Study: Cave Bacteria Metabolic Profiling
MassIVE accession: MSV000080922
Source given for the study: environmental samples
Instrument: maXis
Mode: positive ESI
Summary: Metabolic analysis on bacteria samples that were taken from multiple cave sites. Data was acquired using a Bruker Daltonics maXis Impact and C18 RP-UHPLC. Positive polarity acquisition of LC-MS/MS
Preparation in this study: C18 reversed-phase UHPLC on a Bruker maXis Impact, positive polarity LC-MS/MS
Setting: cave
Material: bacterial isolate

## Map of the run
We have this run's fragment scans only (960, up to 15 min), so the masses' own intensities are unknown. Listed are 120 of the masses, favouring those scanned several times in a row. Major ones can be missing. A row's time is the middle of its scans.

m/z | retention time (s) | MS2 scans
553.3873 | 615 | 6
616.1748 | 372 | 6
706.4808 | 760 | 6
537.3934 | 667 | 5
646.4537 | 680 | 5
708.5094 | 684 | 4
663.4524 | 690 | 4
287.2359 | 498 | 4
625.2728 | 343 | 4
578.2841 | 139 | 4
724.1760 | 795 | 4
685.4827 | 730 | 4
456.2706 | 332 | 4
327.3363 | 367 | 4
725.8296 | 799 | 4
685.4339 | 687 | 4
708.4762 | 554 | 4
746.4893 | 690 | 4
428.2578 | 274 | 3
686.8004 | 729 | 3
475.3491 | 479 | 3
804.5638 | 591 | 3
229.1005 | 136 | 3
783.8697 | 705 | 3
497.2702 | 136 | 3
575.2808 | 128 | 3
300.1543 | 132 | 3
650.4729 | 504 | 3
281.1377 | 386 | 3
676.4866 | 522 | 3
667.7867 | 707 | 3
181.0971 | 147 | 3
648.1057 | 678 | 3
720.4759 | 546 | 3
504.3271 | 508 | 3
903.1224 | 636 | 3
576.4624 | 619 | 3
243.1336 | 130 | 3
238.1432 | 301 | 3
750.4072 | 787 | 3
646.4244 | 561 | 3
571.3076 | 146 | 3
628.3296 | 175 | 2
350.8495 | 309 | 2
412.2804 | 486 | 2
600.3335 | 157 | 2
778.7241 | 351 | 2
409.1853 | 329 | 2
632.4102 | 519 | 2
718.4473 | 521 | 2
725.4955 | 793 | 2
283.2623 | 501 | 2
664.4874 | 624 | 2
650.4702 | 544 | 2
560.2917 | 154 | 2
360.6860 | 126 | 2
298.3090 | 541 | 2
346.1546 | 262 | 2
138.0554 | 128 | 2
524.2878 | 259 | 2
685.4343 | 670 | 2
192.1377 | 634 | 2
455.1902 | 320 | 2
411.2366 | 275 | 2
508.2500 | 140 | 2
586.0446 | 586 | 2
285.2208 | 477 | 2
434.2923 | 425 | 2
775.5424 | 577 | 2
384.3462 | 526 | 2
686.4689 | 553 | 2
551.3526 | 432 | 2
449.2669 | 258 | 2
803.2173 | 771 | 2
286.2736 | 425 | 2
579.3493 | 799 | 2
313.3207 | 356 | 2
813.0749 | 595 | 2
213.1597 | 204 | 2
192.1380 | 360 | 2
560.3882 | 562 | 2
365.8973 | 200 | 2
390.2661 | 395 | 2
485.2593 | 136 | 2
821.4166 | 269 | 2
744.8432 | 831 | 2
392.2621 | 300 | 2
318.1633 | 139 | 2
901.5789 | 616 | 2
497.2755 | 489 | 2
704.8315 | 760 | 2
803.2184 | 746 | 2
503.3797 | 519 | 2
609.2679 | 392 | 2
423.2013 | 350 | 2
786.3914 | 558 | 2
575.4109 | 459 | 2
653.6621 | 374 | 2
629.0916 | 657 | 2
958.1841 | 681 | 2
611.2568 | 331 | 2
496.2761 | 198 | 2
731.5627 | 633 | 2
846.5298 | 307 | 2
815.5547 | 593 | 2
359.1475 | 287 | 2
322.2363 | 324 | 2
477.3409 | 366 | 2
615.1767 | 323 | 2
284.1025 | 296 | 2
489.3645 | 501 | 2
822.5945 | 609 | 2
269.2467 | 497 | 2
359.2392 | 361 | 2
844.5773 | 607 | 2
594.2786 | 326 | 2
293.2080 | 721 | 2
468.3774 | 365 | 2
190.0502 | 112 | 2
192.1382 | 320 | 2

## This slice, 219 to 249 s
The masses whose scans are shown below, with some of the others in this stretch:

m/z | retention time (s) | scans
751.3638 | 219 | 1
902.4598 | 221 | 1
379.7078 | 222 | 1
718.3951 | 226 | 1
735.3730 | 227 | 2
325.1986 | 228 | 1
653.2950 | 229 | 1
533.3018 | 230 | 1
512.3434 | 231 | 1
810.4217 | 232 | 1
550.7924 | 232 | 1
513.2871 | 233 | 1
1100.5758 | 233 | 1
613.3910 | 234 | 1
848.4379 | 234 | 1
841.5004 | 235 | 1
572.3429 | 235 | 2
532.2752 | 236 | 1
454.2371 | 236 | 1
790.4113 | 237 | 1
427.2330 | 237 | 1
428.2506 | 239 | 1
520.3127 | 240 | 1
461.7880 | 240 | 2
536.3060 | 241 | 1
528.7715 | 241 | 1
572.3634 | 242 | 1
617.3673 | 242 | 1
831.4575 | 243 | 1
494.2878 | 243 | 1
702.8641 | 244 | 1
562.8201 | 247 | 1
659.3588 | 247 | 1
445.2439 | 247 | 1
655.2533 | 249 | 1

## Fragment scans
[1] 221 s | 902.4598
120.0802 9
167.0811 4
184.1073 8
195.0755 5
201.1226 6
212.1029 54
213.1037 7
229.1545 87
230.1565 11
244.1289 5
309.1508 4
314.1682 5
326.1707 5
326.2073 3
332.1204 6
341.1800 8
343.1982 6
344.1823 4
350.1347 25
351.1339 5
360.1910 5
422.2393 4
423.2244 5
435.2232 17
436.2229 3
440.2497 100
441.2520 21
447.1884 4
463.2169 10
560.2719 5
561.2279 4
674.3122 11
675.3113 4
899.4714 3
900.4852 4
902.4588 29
C42H64N9O13+; most likely C42H63N9O13 as [M+H]+. No structure assigned. Class: Peptidomimetics.
Annotated peaks: 120.0802: C8H10N+; 212.1029: C9H14N3O3+; 902.4588: C42H64N9O13+ precursor
Candidates for C42H63N9O13 [M+H]+, with the chance of each: 14% CCC(C)C(NC(=O)C1CCCN1C(=O)C(CC(N)=O)NC(=O)C1CCCN1C(=O)C(NC(=O)C(CC(=O)O)NC(=O)C(CO)NC(=O)C(N)Cc1ccccc1)C(C)CC)C(=O)O; 86% none of these

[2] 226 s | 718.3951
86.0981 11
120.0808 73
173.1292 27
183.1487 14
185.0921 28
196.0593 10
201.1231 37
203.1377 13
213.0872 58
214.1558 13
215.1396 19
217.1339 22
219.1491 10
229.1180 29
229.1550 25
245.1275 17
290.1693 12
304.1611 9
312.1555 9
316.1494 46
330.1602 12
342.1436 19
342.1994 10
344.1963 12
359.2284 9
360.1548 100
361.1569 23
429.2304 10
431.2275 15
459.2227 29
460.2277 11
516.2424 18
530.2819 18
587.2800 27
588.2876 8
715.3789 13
Ion formula probably C38H52N7O7+. Another ion of the same compound would help confirm this.
Annotated peaks: 86.0981: C5H12N+; 120.0808: C8H10N+; 173.1292: C8H17N2O2+; 183.1487: C10H19N2O+; 185.0921: C8H13N2O3+; 201.1231: C9H17N2O3+; 203.1377: C9H19N2O3+; 214.1558: C10H20N3O2+; 215.1396: C10H19N2O3+; 217.1339: C13H17N2O+; 219.1491: C13H19N2O+; 229.1550: C11H21N2O3+; 245.1275: C14H17N2O2+; 304.1611: C11H22N5O5+; 330.1602: C21H20N3O+

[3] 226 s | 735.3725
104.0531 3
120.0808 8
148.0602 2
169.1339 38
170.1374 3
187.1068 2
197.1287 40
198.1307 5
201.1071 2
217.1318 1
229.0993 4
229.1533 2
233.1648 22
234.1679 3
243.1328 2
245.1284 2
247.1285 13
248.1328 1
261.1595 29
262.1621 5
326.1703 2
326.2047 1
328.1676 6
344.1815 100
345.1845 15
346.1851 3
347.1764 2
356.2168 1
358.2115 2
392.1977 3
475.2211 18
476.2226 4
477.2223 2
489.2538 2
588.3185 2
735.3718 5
C35H55N6O9S+; most likely C35H54N6O9S as [M+H]+. No structure assigned. Class: Carboxylic acids and derivatives.
Annotated peaks: 120.0808: C8H10N+; 169.1339: C9H17N2O+; 197.1287: C10H17N2O2+; 233.1648: C14H21N2O+; 261.1595: C15H21N2O2+; 735.3718: C35H55N6O9S+ precursor

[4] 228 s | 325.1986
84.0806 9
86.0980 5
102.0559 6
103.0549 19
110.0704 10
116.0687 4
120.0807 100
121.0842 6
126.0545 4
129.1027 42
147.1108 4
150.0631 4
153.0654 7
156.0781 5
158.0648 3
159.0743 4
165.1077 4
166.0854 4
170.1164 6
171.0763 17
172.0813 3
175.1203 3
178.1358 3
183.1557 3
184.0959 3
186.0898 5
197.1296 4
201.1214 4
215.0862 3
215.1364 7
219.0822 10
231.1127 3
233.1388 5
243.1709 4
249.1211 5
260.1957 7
By mass alone: 102.0559 C4H8NO2+, 84.0806 C5H10N+.

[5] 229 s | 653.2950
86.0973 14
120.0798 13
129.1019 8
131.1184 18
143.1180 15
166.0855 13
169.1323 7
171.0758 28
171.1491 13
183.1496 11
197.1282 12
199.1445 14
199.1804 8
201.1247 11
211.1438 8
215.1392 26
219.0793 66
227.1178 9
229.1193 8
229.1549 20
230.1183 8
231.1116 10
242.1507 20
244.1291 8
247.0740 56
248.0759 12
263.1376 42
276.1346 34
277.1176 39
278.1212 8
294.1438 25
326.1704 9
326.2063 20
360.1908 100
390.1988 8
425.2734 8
Ion formula probably C37H41N4O7+. This spectrum alone may not be enough to confirm it.
Annotated peaks: 86.0973: C5H12N+; 120.0798: C8H10N+; 129.1019: C6H13N2O+; 131.1184: C6H15N2O+; 143.1180: C7H15N2O+; 166.0855: C9H12NO2+; 169.1323: C9H17N2O+; 171.0758: C7H11N2O3+; 171.1491: C9H19N2O+; 183.1496: C10H19N2O+; 197.1282: C10H17N2O2+; 199.1445: C10H19N2O2+; 199.1804: C11H23N2O+; 201.1247: C9H17N2O3+; 211.1438: C11H19N2O2+; 215.1392: C10H19N2O3+; 219.0793: C16H11O+; 227.1178: C14H15N2O+; 229.1193: C10H17N2O4+; 229.1549: C11H21N2O3+; 230.1183: C14H16NO2+; 231.1116: C13H15N2O2+; 242.1507: C11H20N3O3+; 244.1291: C10H18N3O4+; 276.1346: C14H18N3O3+; 277.1176: C14H17N2O4+; 294.1438: C14H20N3O4+; 326.1704: C15H24N3O5+; 326.2063: C16H28N3O4+; 360.1908: C19H26N3O4+

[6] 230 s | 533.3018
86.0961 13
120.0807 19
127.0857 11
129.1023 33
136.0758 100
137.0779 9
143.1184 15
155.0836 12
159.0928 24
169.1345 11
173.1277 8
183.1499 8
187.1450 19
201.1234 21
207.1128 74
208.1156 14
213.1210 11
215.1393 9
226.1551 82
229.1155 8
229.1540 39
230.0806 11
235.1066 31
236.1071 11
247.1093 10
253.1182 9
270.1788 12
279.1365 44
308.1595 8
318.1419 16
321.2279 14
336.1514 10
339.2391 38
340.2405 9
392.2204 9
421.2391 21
By mass alone: 86.0961 C5H12N+.

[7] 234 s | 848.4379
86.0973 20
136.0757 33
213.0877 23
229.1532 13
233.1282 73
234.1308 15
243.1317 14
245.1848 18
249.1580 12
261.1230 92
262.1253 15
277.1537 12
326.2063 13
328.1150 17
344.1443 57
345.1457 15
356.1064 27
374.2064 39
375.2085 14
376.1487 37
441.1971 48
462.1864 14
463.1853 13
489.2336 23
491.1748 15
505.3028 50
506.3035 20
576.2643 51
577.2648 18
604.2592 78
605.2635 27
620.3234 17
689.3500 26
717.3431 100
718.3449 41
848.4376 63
C40H62N7O13+; most likely C40H61N7O13 as [M+H]+. No structure assigned. Class: Polypeptides.
Annotated peaks: 86.0973: C5H12N+; 136.0757: C8H10NO+; 229.1532: C11H21N2O3+; 233.1282: C13H17N2O2+; 245.1848: C12H25N2O3+; 261.1230: C14H17N2O3+; 277.1537: C15H21N2O3+; 848.4376: C40H62N7O13+ precursor

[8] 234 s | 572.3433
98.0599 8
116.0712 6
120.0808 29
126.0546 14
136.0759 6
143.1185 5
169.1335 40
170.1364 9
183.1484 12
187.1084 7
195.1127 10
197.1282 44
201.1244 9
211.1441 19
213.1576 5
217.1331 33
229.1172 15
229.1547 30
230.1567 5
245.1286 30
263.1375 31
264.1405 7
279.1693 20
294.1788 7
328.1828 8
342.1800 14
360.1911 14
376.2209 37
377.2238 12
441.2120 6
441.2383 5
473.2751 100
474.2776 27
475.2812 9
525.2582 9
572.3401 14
Tentatively CC(C)CC(NC(=O)C(Cc1ccccc1)NC(=O)C1CCCN1C(=O)C1CCCN1C(=O)C(N)C(C)C)C(=O)O or a related isomer (C30H45N5O6, [M+H]+). Class: Polypeptides.
Annotated peaks: 98.0599: C5H8NO+; 116.0712: C5H10NO2+; 120.0808: C8H10N+; 126.0546: C6H8NO2+; 136.0759: C8H10NO+; 143.1185: C7H15N2O+; 169.1335: C9H17N2O+; 183.1484: C10H19N2O+; 187.1084: C8H15N2O3+; 195.1127: C10H15N2O2+; 197.1282: C10H17N2O2+; 201.1244: C9H17N2O3+; 211.1441: C11H19N2O2+; 217.1331: C13H17N2O+; 229.1172: C10H17N2O4+; 229.1547: C11H21N2O3+; 245.1286: C14H17N2O2+; 328.1828: C15H26N3O5+; 441.2120: C23H29N4O5+; 441.2383: C25H33N2O5+; 473.2751: C25H37N4O5+; 572.3401: C30H46N5O6+ precursor

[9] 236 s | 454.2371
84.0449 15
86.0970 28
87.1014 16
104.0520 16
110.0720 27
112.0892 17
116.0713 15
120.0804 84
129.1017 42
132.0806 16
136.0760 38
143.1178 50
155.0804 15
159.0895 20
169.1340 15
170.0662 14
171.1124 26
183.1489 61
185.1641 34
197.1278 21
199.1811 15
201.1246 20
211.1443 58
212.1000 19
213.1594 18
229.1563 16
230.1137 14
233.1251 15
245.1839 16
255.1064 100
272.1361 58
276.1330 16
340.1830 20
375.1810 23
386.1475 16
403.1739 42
By mass alone: 116.0713 C5H10NO2+, 86.0970 C5H12N+, 84.0449 C4H6NO+.

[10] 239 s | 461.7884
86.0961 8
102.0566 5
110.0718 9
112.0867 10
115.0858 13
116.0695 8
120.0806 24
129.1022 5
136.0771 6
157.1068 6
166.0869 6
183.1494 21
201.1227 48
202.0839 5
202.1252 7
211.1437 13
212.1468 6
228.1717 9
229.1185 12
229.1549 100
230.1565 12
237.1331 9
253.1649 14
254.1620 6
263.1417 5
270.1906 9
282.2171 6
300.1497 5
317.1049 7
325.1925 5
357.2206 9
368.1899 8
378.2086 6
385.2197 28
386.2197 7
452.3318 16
By mass alone: 116.0695 C5H10NO2+, 115.0858 C5H11N2O+, 86.0961 C5H12N+.

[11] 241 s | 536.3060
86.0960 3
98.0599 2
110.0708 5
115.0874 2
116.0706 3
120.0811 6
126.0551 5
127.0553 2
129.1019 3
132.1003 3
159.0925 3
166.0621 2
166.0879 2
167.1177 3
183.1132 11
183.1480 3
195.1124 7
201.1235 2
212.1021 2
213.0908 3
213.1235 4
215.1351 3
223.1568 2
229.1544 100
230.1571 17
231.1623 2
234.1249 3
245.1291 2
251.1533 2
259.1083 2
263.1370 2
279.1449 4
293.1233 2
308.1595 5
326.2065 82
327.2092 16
C26H42N5O7+; most likely C26H41N5O7 as [M+H]+. No structure assigned. Class: Polypeptides.
Annotated peaks: 110.0708: C5H8N3+; 120.0811: C8H10N+; 126.0551: C6H8NO2+; 183.1132: C9H15N2O2+; 195.1124: C10H15N2O2+; 229.1544: C11H21N2O3+
Candidates for C26H41N5O7 [M+H]+, with the chance of each: 10% CCC(C)C(NC(=O)C1CCCN1C(=O)C1CCCN1C(=O)C(NC(=O)C1CCC(=O)N1)C(C)C)C(=O)O (in silico); 6% CC(C)CC(NC(=O)C1CCCN1C(=O)C1CCCN1C(=O)C(NC(=O)C1CCC(=O)N1)C(C)C)C(=O)O (in silico); 84% none of these

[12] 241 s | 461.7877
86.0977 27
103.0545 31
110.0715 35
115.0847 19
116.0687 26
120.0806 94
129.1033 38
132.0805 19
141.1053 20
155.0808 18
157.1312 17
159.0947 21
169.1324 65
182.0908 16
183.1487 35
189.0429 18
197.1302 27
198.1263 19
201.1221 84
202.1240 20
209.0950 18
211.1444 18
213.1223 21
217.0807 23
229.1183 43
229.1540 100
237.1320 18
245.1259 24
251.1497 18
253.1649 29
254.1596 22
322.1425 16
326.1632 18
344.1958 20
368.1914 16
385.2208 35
By mass alone: 116.0687 C5H10NO2+, 115.0847 C5H11N2O+, 86.0977 C5H12N+.

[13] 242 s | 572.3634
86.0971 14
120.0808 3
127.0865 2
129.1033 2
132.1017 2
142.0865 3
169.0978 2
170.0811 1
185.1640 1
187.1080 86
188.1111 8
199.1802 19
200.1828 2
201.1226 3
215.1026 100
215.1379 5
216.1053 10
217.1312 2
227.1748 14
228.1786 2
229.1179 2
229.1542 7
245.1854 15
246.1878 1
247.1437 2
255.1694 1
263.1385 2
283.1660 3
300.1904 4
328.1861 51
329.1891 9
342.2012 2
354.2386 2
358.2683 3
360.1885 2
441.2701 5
C27H50N5O8+; most likely C27H49N5O8 as [M+H]+. No structure assigned.
Annotated peaks: 86.0971: C5H12N+; 187.1080: C8H15N2O3+; 199.1802: C11H23N2O+; 215.1026: C9H15N2O4+; 215.1379: C10H19N2O3+; 227.1748: C12H23N2O2+; 229.1542: C11H21N2O3+; 245.1854: C12H25N2O3+

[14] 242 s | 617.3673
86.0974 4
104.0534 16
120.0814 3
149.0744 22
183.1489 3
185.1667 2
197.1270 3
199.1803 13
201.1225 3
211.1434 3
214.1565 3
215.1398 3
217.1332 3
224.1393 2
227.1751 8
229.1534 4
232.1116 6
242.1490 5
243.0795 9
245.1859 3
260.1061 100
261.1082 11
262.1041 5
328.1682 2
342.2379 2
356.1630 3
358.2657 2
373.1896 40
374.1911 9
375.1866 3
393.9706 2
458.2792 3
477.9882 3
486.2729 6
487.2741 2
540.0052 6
C28H53N6O7S+; most likely C28H52N6O7S as [M+H]+. No structure assigned. Class: Carboxylic acids and derivatives.
Annotated peaks: 86.0974: C5H12N+; 104.0534: C4H10NS+; 149.0744: C5H13N2OS+; 199.1803: C11H23N2O+; 227.1751: C12H23N2O2+; 229.1534: C11H21N2O3+; 242.1490: C11H20N3O3+

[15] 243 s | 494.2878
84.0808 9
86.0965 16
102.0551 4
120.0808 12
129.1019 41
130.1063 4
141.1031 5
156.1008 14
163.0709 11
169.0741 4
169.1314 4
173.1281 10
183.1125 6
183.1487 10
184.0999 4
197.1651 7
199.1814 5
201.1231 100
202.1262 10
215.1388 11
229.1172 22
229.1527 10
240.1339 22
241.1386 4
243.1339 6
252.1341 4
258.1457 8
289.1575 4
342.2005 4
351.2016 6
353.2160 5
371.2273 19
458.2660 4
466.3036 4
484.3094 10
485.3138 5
By mass alone: 86.0965 C5H12N+, 84.0808 C5H10N+.

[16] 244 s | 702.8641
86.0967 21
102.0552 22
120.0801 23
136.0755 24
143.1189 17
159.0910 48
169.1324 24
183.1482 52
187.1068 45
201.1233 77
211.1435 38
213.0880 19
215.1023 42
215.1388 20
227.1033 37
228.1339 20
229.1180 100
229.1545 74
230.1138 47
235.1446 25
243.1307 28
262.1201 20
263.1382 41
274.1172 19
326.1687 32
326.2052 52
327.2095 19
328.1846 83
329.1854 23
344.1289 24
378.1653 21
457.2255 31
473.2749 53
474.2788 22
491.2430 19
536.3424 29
By mass alone: 102.0552 C4H8NO2+, 86.0967 C5H12N+.

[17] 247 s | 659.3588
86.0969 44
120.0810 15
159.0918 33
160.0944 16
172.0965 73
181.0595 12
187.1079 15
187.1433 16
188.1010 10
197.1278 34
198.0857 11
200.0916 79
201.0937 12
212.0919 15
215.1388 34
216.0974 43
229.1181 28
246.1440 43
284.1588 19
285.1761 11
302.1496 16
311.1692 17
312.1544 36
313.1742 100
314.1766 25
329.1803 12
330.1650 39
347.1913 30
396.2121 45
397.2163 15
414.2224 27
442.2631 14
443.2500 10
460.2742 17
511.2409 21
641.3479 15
Losses from the precursor: H2O to 641.3479. By mass alone: 86.0969 C5H12N+.

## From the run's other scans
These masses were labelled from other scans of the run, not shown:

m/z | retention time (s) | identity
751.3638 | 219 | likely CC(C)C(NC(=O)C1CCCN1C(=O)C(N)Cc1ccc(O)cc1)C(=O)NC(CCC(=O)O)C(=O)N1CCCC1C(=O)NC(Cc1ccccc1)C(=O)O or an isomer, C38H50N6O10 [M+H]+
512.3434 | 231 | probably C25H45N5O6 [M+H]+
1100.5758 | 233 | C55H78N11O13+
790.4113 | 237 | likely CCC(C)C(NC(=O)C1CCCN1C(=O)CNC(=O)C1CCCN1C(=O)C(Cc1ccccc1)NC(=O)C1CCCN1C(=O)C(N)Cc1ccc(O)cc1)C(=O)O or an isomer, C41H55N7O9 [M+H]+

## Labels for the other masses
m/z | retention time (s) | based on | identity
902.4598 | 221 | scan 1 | probably C42H63N9O13 [M+H]+
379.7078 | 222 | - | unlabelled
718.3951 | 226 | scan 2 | tentatively C38H52N7O7+
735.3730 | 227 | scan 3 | probably C35H54N6O9S [M+H]+
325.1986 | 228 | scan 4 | unlabelled
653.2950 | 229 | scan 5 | tentatively C37H41N4O7+
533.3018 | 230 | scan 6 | unlabelled
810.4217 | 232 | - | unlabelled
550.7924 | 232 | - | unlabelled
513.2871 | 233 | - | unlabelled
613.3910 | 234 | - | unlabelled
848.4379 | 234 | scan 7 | probably C40H61N7O13 [M+H]+
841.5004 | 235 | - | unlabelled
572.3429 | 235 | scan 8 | tentatively CC(C)CC(NC(=O)C(Cc1ccccc1)NC(=O)C1CCCN1C(=O)C1CCCN1C(=O)C(N)C(C)C)C(=O)O or an isomer, C30H45N5O6 [M+H]+
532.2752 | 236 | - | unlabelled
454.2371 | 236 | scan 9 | unlabelled
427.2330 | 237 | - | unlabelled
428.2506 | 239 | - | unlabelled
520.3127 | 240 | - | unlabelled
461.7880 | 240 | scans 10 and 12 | unlabelled
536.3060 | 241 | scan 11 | probably C26H41N5O7 [M+H]+
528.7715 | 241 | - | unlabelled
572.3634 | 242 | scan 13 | probably C27H49N5O8 [M+H]+
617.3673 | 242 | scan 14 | probably C28H52N6O7S [M+H]+
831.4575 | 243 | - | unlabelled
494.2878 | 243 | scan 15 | unlabelled
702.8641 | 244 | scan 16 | unlabelled
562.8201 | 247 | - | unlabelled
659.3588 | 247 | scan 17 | unlabelled
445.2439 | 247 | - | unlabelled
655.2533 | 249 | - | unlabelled